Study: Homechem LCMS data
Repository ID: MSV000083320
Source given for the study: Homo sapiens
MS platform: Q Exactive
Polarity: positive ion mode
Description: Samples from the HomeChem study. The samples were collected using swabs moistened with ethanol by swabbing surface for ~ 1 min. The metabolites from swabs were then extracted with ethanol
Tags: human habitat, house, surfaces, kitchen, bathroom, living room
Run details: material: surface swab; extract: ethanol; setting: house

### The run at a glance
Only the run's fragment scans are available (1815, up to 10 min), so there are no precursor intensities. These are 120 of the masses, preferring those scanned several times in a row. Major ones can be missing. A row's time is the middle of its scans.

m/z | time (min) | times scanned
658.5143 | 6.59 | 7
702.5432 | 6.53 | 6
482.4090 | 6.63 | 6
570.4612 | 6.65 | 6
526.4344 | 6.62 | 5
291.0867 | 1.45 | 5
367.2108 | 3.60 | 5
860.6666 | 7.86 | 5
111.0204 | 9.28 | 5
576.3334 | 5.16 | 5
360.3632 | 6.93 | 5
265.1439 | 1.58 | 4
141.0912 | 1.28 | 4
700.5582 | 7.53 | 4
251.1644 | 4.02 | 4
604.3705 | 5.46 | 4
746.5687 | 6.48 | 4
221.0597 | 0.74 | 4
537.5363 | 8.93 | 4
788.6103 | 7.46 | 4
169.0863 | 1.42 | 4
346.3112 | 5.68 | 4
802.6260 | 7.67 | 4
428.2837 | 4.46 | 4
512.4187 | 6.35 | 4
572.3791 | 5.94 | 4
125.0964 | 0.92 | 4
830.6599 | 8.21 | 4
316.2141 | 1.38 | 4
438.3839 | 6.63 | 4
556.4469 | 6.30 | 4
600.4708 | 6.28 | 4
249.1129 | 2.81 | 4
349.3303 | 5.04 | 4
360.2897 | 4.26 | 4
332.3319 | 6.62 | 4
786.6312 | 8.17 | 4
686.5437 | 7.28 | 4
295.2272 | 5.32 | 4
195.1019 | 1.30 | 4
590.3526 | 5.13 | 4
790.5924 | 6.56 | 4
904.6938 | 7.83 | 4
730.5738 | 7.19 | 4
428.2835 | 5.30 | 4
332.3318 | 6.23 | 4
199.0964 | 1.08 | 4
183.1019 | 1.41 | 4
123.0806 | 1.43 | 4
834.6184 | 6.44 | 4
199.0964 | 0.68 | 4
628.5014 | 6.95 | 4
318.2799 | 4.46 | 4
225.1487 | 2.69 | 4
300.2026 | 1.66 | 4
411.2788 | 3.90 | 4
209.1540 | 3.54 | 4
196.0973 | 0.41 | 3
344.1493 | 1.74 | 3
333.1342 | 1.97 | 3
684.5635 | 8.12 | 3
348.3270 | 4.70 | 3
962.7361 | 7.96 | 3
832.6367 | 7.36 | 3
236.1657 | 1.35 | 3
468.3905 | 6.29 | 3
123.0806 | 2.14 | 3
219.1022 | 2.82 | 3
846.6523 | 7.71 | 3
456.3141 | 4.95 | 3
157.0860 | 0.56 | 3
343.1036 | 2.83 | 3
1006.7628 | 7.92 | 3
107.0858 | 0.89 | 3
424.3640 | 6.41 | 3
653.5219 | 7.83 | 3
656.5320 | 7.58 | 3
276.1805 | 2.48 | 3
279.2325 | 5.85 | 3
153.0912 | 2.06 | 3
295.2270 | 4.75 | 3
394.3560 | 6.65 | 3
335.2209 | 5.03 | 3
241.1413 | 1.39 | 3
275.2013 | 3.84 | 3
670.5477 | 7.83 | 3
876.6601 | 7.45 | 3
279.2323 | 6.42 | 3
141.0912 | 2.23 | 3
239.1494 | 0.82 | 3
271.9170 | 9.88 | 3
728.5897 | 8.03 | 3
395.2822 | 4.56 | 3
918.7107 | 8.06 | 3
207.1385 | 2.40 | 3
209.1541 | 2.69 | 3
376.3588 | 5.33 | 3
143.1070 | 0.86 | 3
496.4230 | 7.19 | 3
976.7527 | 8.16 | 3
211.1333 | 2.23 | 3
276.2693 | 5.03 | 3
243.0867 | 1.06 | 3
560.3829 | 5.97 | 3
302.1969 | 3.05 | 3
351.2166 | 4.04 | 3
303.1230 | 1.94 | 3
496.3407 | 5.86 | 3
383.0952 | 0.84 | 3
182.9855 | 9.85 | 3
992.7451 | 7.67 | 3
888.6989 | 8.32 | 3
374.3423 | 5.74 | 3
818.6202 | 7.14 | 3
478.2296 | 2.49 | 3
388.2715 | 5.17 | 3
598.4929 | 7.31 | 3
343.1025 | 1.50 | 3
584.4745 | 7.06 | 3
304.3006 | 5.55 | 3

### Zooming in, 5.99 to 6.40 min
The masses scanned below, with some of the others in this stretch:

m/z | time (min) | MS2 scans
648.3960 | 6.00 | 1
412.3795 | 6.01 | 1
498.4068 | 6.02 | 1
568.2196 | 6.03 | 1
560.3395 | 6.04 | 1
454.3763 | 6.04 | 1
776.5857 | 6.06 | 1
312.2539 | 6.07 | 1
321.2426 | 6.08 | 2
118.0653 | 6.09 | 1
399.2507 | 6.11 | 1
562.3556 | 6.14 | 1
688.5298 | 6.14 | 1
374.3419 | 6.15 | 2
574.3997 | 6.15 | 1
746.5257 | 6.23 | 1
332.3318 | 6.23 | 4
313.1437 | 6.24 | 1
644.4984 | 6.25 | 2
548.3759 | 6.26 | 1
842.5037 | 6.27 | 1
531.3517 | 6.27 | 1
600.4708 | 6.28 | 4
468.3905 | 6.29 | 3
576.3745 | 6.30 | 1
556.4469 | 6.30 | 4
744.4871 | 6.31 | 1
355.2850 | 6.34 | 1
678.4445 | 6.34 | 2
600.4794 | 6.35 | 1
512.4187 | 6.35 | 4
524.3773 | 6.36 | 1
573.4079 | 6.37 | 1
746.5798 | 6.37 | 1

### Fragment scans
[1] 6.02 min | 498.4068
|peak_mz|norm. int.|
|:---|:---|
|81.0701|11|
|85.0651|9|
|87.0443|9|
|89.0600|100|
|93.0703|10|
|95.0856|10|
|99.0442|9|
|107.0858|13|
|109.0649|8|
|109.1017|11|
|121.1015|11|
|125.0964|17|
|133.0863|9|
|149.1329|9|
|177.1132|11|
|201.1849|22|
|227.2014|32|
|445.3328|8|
Fragments with one fitting formula: 149.1329 C11H17+, 133.0863 C6H13O3+, 125.0964 C8H13O+, 121.1015 C9H13+, 109.1017 C8H13+, 109.0649 C7H9O+, 107.0858 C8H11+, 99.0442 C5H7O2+, 95.0856 C7H11+, 93.0703 C7H9+, 89.0600 C4H9O2+, 87.0443 C4H7O2+, 85.0651 C5H9O+, 81.0701 C6H9+. No confident formula. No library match.

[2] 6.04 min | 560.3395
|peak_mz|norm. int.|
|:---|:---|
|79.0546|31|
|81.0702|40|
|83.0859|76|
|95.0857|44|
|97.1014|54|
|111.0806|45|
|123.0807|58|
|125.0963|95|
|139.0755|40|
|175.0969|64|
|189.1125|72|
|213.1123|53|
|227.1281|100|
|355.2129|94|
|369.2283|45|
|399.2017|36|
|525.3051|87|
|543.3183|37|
Fragments with one fitting formula: 125.0963 C8H13O+, 123.0807 C8H11O+, 111.0806 C7H11O+, 97.1014 C7H13+, 95.0857 C7H11+, 83.0859 C6H11+, 81.0702 C6H9+, 79.0546 C6H7+. No confident formula. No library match.

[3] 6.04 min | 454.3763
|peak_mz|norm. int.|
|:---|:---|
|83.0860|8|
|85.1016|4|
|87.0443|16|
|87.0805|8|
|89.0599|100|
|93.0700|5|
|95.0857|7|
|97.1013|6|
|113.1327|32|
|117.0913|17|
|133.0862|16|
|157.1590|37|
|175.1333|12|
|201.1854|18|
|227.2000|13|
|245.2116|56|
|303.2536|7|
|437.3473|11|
Ion C23H52NO7+, likely [M+NH4]+ of C23H48O7; structure open.
Peaks:
  83.0860 C6H11+
  85.1016 C6H13+
  87.0443 C4H7O2+
  87.0805 C5H11O+
  89.0599 C4H9O2+
  93.0700 C7H9+
  95.0857 C7H11+
  97.1013 C7H13+
  113.1327 C8H17+
  117.0913 C6H13O2+
  133.0862 C6H13O3+
  157.1590 C10H21O+
  175.1333 C9H19O3+
  201.1854 C12H25O2+
  227.2000 C14H27O2+
  245.2116 C14H29O3+
  437.3473 C23H49O7+ (NH3 lost)

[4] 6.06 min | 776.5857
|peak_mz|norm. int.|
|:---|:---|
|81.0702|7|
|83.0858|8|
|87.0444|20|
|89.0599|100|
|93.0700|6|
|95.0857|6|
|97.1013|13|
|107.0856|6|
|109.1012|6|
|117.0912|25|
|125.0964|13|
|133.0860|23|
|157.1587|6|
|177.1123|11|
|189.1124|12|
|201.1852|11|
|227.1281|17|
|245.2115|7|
Fragments with one fitting formula: 133.0860 C6H13O3+, 125.0964 C8H13O+, 117.0912 C6H13O2+, 109.1012 C8H13+, 107.0856 C8H11+, 97.1013 C7H13+, 95.0857 C7H11+, 93.0700 C7H9+, 89.0599 C4H9O2+, 87.0444 C4H7O2+, 83.0858 C6H11+, 81.0702 C6H9+. No confident formula. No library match.

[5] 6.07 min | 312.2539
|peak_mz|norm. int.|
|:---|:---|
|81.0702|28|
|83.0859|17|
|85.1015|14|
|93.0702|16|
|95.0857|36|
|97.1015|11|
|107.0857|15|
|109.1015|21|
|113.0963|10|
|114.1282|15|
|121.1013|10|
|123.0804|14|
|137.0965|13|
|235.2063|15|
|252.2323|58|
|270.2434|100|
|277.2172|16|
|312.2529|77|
Ion formula C18H34NO3+; adduct and structure open.
Peaks:
  81.0702 C6H9+
  83.0859 C6H11+
  85.1015 C6H13+
  93.0702 C7H9+
  95.0857 C7H11+
  97.1015 C7H13+
  107.0857 C8H11+
  109.1015 C8H13+
  113.0963 C7H13O+
  114.1282 C7H16N+
  121.1013 C9H13+
  123.0804 C8H11O+
  137.0965 C9H13O+
  235.2063 C16H27O+ (C2H7NO2 lost)
  252.2323 C16H30NO+ (C2H4O2 lost)
  270.2434 C16H32NO2+ (C2H2O lost)
  277.2172 C18H29O2+ (H2O + NH3 lost)
  312.2529 C18H34NO3+ (precursor)

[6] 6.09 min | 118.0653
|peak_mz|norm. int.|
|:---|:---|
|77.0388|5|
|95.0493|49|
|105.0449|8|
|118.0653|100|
Tentative composition C8H8N+.

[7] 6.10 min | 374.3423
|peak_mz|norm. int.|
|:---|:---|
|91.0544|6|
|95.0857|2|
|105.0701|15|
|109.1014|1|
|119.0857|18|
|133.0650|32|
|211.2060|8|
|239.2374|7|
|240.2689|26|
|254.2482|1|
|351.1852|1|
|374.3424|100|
Ion C25H44NO+, likely [M]+ of C25H44NO; structure open.
Peaks:
  91.0544 C7H7+
  95.0857 C7H11+
  105.0701 C8H9+
  119.0857 C9H11+
  133.0650 C9H9O+
  211.2060 C14H27O+
  239.2374 C16H31O+
  240.2689 C16H34N+
  374.3424 C25H44NO+ (precursor)
Structure candidates for C25H44NO [M]+, most likely first:
  20% CCCCCCCCCCCCCC[N+](C)(C)Cc1ccc(C(C)=O)cc1 (in silico)
  80% other

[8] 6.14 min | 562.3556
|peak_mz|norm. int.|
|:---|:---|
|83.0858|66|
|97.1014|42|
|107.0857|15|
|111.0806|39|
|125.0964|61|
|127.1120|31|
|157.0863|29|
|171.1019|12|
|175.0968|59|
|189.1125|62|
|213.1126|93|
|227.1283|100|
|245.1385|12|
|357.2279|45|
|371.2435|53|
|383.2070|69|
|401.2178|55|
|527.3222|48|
Fragments with one fitting formula: 171.1019 C9H15O3+, 157.0863 C8H13O3+, 127.1120 C8H15O+, 125.0964 C8H13O+, 111.0806 C7H11O+, 107.0857 C8H11+, 97.1014 C7H13+, 83.0858 C6H11+. No confident formula. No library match.

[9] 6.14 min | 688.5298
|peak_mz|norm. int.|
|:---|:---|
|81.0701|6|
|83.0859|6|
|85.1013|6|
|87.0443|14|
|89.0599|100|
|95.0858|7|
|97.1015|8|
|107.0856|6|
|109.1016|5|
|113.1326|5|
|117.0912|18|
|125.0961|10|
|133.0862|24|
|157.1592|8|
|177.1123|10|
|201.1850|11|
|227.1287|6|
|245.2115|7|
Fragments with one fitting formula: 157.1592 C10H21O+, 133.0862 C6H13O3+, 125.0961 C8H13O+, 117.0912 C6H13O2+, 113.1326 C8H17+, 109.1016 C8H13+, 107.0856 C8H11+, 97.1015 C7H13+, 95.0858 C7H11+, 89.0599 C4H9O2+, 87.0443 C4H7O2+, 85.1013 C6H13+, 83.0859 C6H11+, 81.0701 C6H9+. No confident formula. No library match.

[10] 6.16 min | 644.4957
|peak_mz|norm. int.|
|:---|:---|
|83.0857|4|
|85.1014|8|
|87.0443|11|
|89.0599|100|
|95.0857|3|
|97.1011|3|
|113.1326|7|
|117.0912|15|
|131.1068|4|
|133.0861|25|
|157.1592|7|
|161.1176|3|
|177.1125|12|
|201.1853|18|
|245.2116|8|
[M+NH4]+ of C32H66O11; a weak lead is CCCCCCCCCCCCOCCOCCOCCOCCOCCOCCOCCOCCOCCOCCO or something close to it. Likely class: Organooxygen compounds.
Peaks:
  85.1014 C6H13+
  87.0443 C4H7O2+
  89.0599 C4H9O2+
  113.1326 C8H17+
  117.0912 C6H13O2+
  133.0861 C6H13O3+
  157.1592 C10H21O+
  177.1125 C8H17O4+
  201.1853 C12H25O2+
  245.2116 C14H29O3+

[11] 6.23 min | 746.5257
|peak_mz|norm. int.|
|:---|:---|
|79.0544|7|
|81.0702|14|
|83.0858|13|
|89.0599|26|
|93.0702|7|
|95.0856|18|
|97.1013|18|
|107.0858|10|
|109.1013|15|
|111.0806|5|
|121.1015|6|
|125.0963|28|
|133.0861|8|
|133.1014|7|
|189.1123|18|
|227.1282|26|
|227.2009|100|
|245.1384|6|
[M+NH4]+ of C36H72O14; a weak lead is CCCCCCCCCCCC(=O)OCCOCCOCCOCCOCCOCCOCCOCCOCCOCCOCCOCCO or something close to it. A better scan would help confirm this.
Peaks:
  79.0544 C6H7+
  81.0702 C6H9+
  83.0858 C6H11+
  89.0599 C4H9O2+
  93.0702 C7H9+
  95.0856 C7H11+
  97.1013 C7H13+
  107.0858 C8H11+
  109.1013 C8H13+
  111.0806 C7H11O+
  121.1015 C9H13+
  125.0963 C8H13O+
  133.0861 C6H13O3+
  133.1014 C10H13+
  189.1123 C9H17O4+
  227.1282 C12H19O4+
  227.2009 C14H27O2+
  245.1384 C12H21O5+

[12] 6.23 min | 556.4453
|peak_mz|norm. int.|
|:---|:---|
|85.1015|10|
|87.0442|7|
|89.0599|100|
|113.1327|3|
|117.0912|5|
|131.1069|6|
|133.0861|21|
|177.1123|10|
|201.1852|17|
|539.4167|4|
[M+NH4]+ of C28H58O9; a weak lead is Octaethylene glycol monododecyl ether, CCCCCCCCCCCCOCCOCCOCCOCCOCCOCCOCCOCCO or something close to it.
Peaks:
  85.1015 C6H13+
  87.0442 C4H7O2+
  89.0599 C4H9O2+
  117.0912 C6H13O2+
  131.1069 C7H15O2+
  133.0861 C6H13O3+
  177.1123 C8H17O4+
  201.1852 C12H25O2+
  539.4167 C28H59O9+ (NH3 lost)

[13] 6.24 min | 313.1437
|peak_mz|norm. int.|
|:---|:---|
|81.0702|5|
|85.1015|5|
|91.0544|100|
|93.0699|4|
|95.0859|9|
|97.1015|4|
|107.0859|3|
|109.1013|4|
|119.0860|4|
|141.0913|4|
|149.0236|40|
Benzyl butyl phthalate, CCCCOC(=O)c1ccccc1C(=O)OCc1ccccc1 or a close isomer (C19H20O4, [M+H]+).
Peaks:
  81.0702 C6H9+
  85.1015 C6H13+
  91.0544 C7H7+
  95.0859 C7H11+
  97.1015 C7H13+
  109.1013 C8H13+
  141.0913 C8H13O2+
  149.0236 C8H5O3+

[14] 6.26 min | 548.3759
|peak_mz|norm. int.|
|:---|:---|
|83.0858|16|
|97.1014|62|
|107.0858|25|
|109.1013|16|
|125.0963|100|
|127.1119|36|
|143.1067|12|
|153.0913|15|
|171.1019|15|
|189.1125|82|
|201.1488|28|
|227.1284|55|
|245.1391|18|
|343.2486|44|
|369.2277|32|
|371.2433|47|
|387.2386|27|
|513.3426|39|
Fragments with one fitting formula: 171.1019 C9H15O3+, 143.1067 C8H15O2+, 127.1119 C8H15O+, 125.0963 C8H13O+, 109.1013 C8H13+, 107.0858 C8H11+, 97.1014 C7H13+, 83.0858 C6H11+. No confident formula. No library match.

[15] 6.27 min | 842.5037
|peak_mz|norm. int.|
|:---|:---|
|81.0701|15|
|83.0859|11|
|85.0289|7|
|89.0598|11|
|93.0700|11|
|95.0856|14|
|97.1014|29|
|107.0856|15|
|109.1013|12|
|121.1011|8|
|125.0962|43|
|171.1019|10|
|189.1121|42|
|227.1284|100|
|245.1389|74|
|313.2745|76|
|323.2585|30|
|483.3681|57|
Fragments with one fitting formula: 171.1019 C9H15O3+, 125.0962 C8H13O+, 121.1011 C9H13+, 109.1013 C8H13+, 107.0856 C8H11+, 97.1014 C7H13+, 95.0856 C7H11+, 93.0700 C7H9+, 89.0598 C4H9O2+, 85.0289 C4H5O2+, 83.0859 C6H11+, 81.0701 C6H9+. No confident formula. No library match.

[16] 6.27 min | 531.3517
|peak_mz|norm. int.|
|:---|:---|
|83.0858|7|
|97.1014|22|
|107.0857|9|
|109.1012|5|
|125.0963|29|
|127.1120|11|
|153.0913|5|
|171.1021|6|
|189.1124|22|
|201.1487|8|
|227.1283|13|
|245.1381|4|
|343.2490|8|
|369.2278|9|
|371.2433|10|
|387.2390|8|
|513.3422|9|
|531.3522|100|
Tentative composition C28H51O9+.
Peaks:
  83.0858 C6H11+
  97.1014 C7H13+
  107.0857 C8H11+
  109.1012 C8H13+
  125.0963 C8H13O+
  127.1120 C8H15O+
  153.0913 C9H13O2+
  171.1021 C9H15O3+
  189.1124 C9H17O4+
  201.1487 C11H21O3+
  227.1283 C12H19O4+
  245.1381 C12H21O5+
  343.2490 C19H35O5+
  369.2278 C20H33O6+
  371.2433 C20H35O6+
  387.2390 C20H35O7+
  513.3422 C28H49O8+ (H2O lost)
  531.3522 C28H51O9+ (precursor)

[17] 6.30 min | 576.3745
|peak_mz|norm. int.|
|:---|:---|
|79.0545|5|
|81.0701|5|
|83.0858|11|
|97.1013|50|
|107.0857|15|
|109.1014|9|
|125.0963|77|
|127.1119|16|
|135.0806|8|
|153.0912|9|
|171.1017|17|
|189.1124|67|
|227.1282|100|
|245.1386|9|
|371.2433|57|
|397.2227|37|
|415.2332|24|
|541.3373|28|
Tentative composition C29H54NO10+.
Peaks:
  79.0545 C6H7+
  81.0701 C6H9+
  83.0858 C6H11+
  97.1013 C7H13+
  107.0857 C8H11+
  109.1014 C8H13+
  125.0963 C8H13O+
  127.1119 C8H15O+
  135.0806 C9H11O+
  153.0912 C9H13O2+
  171.1017 C9H15O3+
  189.1124 C9H17O4+
  227.1282 C12H19O4+
  245.1386 C12H21O5+
  371.2433 C20H35O6+
  415.2332 C21H35O8+
  541.3373 C29H49O9+ (H2O + NH3 lost)

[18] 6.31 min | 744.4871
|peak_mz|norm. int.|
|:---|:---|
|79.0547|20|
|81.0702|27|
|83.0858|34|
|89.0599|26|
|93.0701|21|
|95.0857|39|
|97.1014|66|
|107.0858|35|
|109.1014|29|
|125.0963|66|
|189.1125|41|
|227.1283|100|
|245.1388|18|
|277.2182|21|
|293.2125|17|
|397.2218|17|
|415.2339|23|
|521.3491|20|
Tentative composition C37H71NNaO12+. This ion alone may not settle the call.
Peaks:
  79.0547 C6H7+
  81.0702 C6H9+
  83.0858 C6H11+
  89.0599 C4H9O2+
  93.0701 C7H9+
  95.0857 C7H11+
  97.1014 C7H13+
  107.0858 C8H11+
  109.1014 C8H13+
  125.0963 C8H13O+
  189.1125 C9H17O4+
  227.1283 C12H19O4+
  245.1388 C12H21O5+
  293.2125 C18H29O3+
  415.2339 C21H35O8+

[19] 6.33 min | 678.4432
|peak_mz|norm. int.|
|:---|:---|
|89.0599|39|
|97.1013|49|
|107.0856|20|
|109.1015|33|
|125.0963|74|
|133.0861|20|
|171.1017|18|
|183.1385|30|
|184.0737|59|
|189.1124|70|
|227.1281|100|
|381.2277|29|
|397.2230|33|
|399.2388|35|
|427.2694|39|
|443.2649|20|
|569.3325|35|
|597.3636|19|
Fragments with one fitting formula: 133.0861 C6H13O3+, 125.0963 C8H13O+, 109.1015 C8H13+, 107.0856 C8H11+, 97.1013 C7H13+, 89.0599 C4H9O2+. No confident formula. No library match.

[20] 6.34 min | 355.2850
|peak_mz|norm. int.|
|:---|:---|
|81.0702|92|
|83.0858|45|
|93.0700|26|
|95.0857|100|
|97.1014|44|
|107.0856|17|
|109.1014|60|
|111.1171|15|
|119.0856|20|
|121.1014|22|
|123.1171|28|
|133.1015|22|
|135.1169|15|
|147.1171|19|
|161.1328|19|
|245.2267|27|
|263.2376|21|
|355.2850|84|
Ion C21H39O4+, likely [M+H]+ of C21H38O4; structure open.
Peaks:
  81.0702 C6H9+
  83.0858 C6H11+
  93.0700 C7H9+
  95.0857 C7H11+
  97.1014 C7H13+
  107.0856 C8H11+
  109.1014 C8H13+
  111.1171 C8H15+
  119.0856 C9H11+
  121.1014 C9H13+
  123.1171 C9H15+
  133.1015 C10H13+
  135.1169 C10H15+
  147.1171 C11H15+
  161.1328 C12H17+
  245.2267 C18H29+
  263.2376 C18H31O+ (C3H8O3 lost)
  355.2850 C21H39O4+ (precursor)

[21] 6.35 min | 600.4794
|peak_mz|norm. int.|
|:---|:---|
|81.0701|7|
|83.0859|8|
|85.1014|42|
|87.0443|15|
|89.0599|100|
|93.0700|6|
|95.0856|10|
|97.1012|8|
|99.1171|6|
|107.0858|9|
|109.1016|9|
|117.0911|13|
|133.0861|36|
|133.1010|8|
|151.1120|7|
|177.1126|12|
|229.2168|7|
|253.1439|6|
Fragments with one fitting formula: 151.1120 C10H15O+, 133.1010 C10H13+, 133.0861 C6H13O3+, 117.0911 C6H13O2+, 109.1016 C8H13+, 107.0858 C8H11+, 99.1171 C7H15+, 97.1012 C7H13+, 95.0856 C7H11+, 93.0700 C7H9+, 89.0599 C4H9O2+, 87.0443 C4H7O2+, 85.1014 C6H13+, 83.0859 C6H11+, 81.0701 C6H9+. No confident formula. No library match.

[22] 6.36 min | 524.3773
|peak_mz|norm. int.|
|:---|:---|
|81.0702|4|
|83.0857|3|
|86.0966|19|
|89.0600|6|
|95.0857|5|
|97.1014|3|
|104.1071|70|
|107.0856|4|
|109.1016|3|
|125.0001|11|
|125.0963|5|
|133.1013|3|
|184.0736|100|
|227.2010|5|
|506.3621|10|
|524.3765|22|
Formula candidates: C30H54NO4S+, score 0.77. The first would be C30H53NO4S as [M+H]+. Assuming C30H54NO4S+: fragment formulas: 227.2010 C14H27O2+, 125.0963 C8H13O+, 104.1071 C5H14NO+, 95.0857 C7H11+, 86.0966 C5H12N+, 81.0702 C6H9+. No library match.

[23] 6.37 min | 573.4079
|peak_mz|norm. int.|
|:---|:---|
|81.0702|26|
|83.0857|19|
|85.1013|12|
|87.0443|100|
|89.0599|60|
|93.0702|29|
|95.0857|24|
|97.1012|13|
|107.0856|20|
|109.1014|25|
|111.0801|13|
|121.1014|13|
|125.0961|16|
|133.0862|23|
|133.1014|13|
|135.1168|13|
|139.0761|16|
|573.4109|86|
Fragments with one fitting formula: 139.0761 C8H11O2+, 135.1168 C10H15+, 133.1014 C10H13+, 133.0862 C6H13O3+, 125.0961 C8H13O+, 121.1014 C9H13+, 109.1014 C8H13+, 107.0856 C8H11+, 97.1012 C7H13+, 95.0857 C7H11+, 93.0702 C7H9+, 89.0599 C4H9O2+, 87.0443 C4H7O2+, 85.1013 C6H13+, 83.0857 C6H11+, 81.0702 C6H9+. No confident formula. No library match.

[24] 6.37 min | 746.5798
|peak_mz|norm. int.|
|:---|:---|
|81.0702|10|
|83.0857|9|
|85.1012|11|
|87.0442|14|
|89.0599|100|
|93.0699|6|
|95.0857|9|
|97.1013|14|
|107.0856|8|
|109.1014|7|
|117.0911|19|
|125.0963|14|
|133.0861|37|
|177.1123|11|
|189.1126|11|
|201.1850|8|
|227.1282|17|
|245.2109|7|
Formula candidates: C41H80NO10+, score 0.83. The first would be C41H79NO10 as [M+H]+. Assuming C41H80NO10+: fragment formulas: 245.2109 C14H29O3+, 227.1282 C12H19O4+, 201.1850 C12H25O2+, 189.1126 C9H17O4+, 125.0963 C8H13O+, 117.0911 C6H13O2+, 109.1014 C8H13+, 107.0856 C8H11+, 97.1013 C7H13+, 95.0857 C7H11+, 93.0699 C7H9+, 87.0442 C4H7O2+, 85.1012 C6H13+, 83.0857 C6H11+, 81.0702 C6H9+. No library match.

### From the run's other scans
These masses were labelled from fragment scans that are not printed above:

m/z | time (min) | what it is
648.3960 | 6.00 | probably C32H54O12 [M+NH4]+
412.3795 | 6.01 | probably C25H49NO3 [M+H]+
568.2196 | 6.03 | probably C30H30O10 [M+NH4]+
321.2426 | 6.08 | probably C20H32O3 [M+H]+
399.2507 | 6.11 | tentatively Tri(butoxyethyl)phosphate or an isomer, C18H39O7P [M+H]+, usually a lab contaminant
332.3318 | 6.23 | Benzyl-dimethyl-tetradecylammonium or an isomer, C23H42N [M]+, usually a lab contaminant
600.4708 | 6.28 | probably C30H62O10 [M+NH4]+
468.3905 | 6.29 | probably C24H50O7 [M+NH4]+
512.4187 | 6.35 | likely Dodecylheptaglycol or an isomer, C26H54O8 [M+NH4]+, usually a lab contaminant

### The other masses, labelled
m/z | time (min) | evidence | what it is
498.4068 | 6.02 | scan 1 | unlabelled
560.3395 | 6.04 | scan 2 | unlabelled
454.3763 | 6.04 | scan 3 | probably C23H48O7 [M+NH4]+
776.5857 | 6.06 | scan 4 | unlabelled
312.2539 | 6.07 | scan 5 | C18H34NO3+
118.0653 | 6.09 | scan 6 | tentatively C8H8N+
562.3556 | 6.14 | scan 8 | unlabelled
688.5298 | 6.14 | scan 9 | unlabelled
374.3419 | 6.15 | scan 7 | probably C25H44NO [M]+
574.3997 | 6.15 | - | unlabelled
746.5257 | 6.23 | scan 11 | tentatively CCCCCCCCCCCC(=O)OCCOCCOCCOCCOCCOCCOCCOCCOCCOCCOCCOCCO or an isomer, C36H72O14 [M+NH4]+, usually a lab contaminant
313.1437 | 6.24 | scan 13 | Benzyl butyl phthalate or an isomer, C19H20O4 [M+H]+, usually a lab contaminant
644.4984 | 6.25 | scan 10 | tentatively CCCCCCCCCCCCOCCOCCOCCOCCOCCOCCOCCOCCOCCOCCO or an isomer, C32H66O11 [M+NH4]+, usually a lab contaminant
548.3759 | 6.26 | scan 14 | unlabelled
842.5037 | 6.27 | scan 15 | unlabelled
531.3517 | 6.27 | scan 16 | tentatively C28H51O9+
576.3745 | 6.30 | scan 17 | tentatively C29H54NO10+
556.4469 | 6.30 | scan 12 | tentatively Octaethylene glycol monododecyl ether or an isomer, C28H58O9 [M+NH4]+, usually a lab contaminant
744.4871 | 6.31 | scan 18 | tentatively C37H71NNaO12+
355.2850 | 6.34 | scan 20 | probably C21H38O4 [M+H]+
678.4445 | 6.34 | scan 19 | unlabelled
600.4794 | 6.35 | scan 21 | unlabelled
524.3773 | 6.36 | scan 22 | unlabelled
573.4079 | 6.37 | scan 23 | unlabelled
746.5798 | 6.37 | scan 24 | unlabelled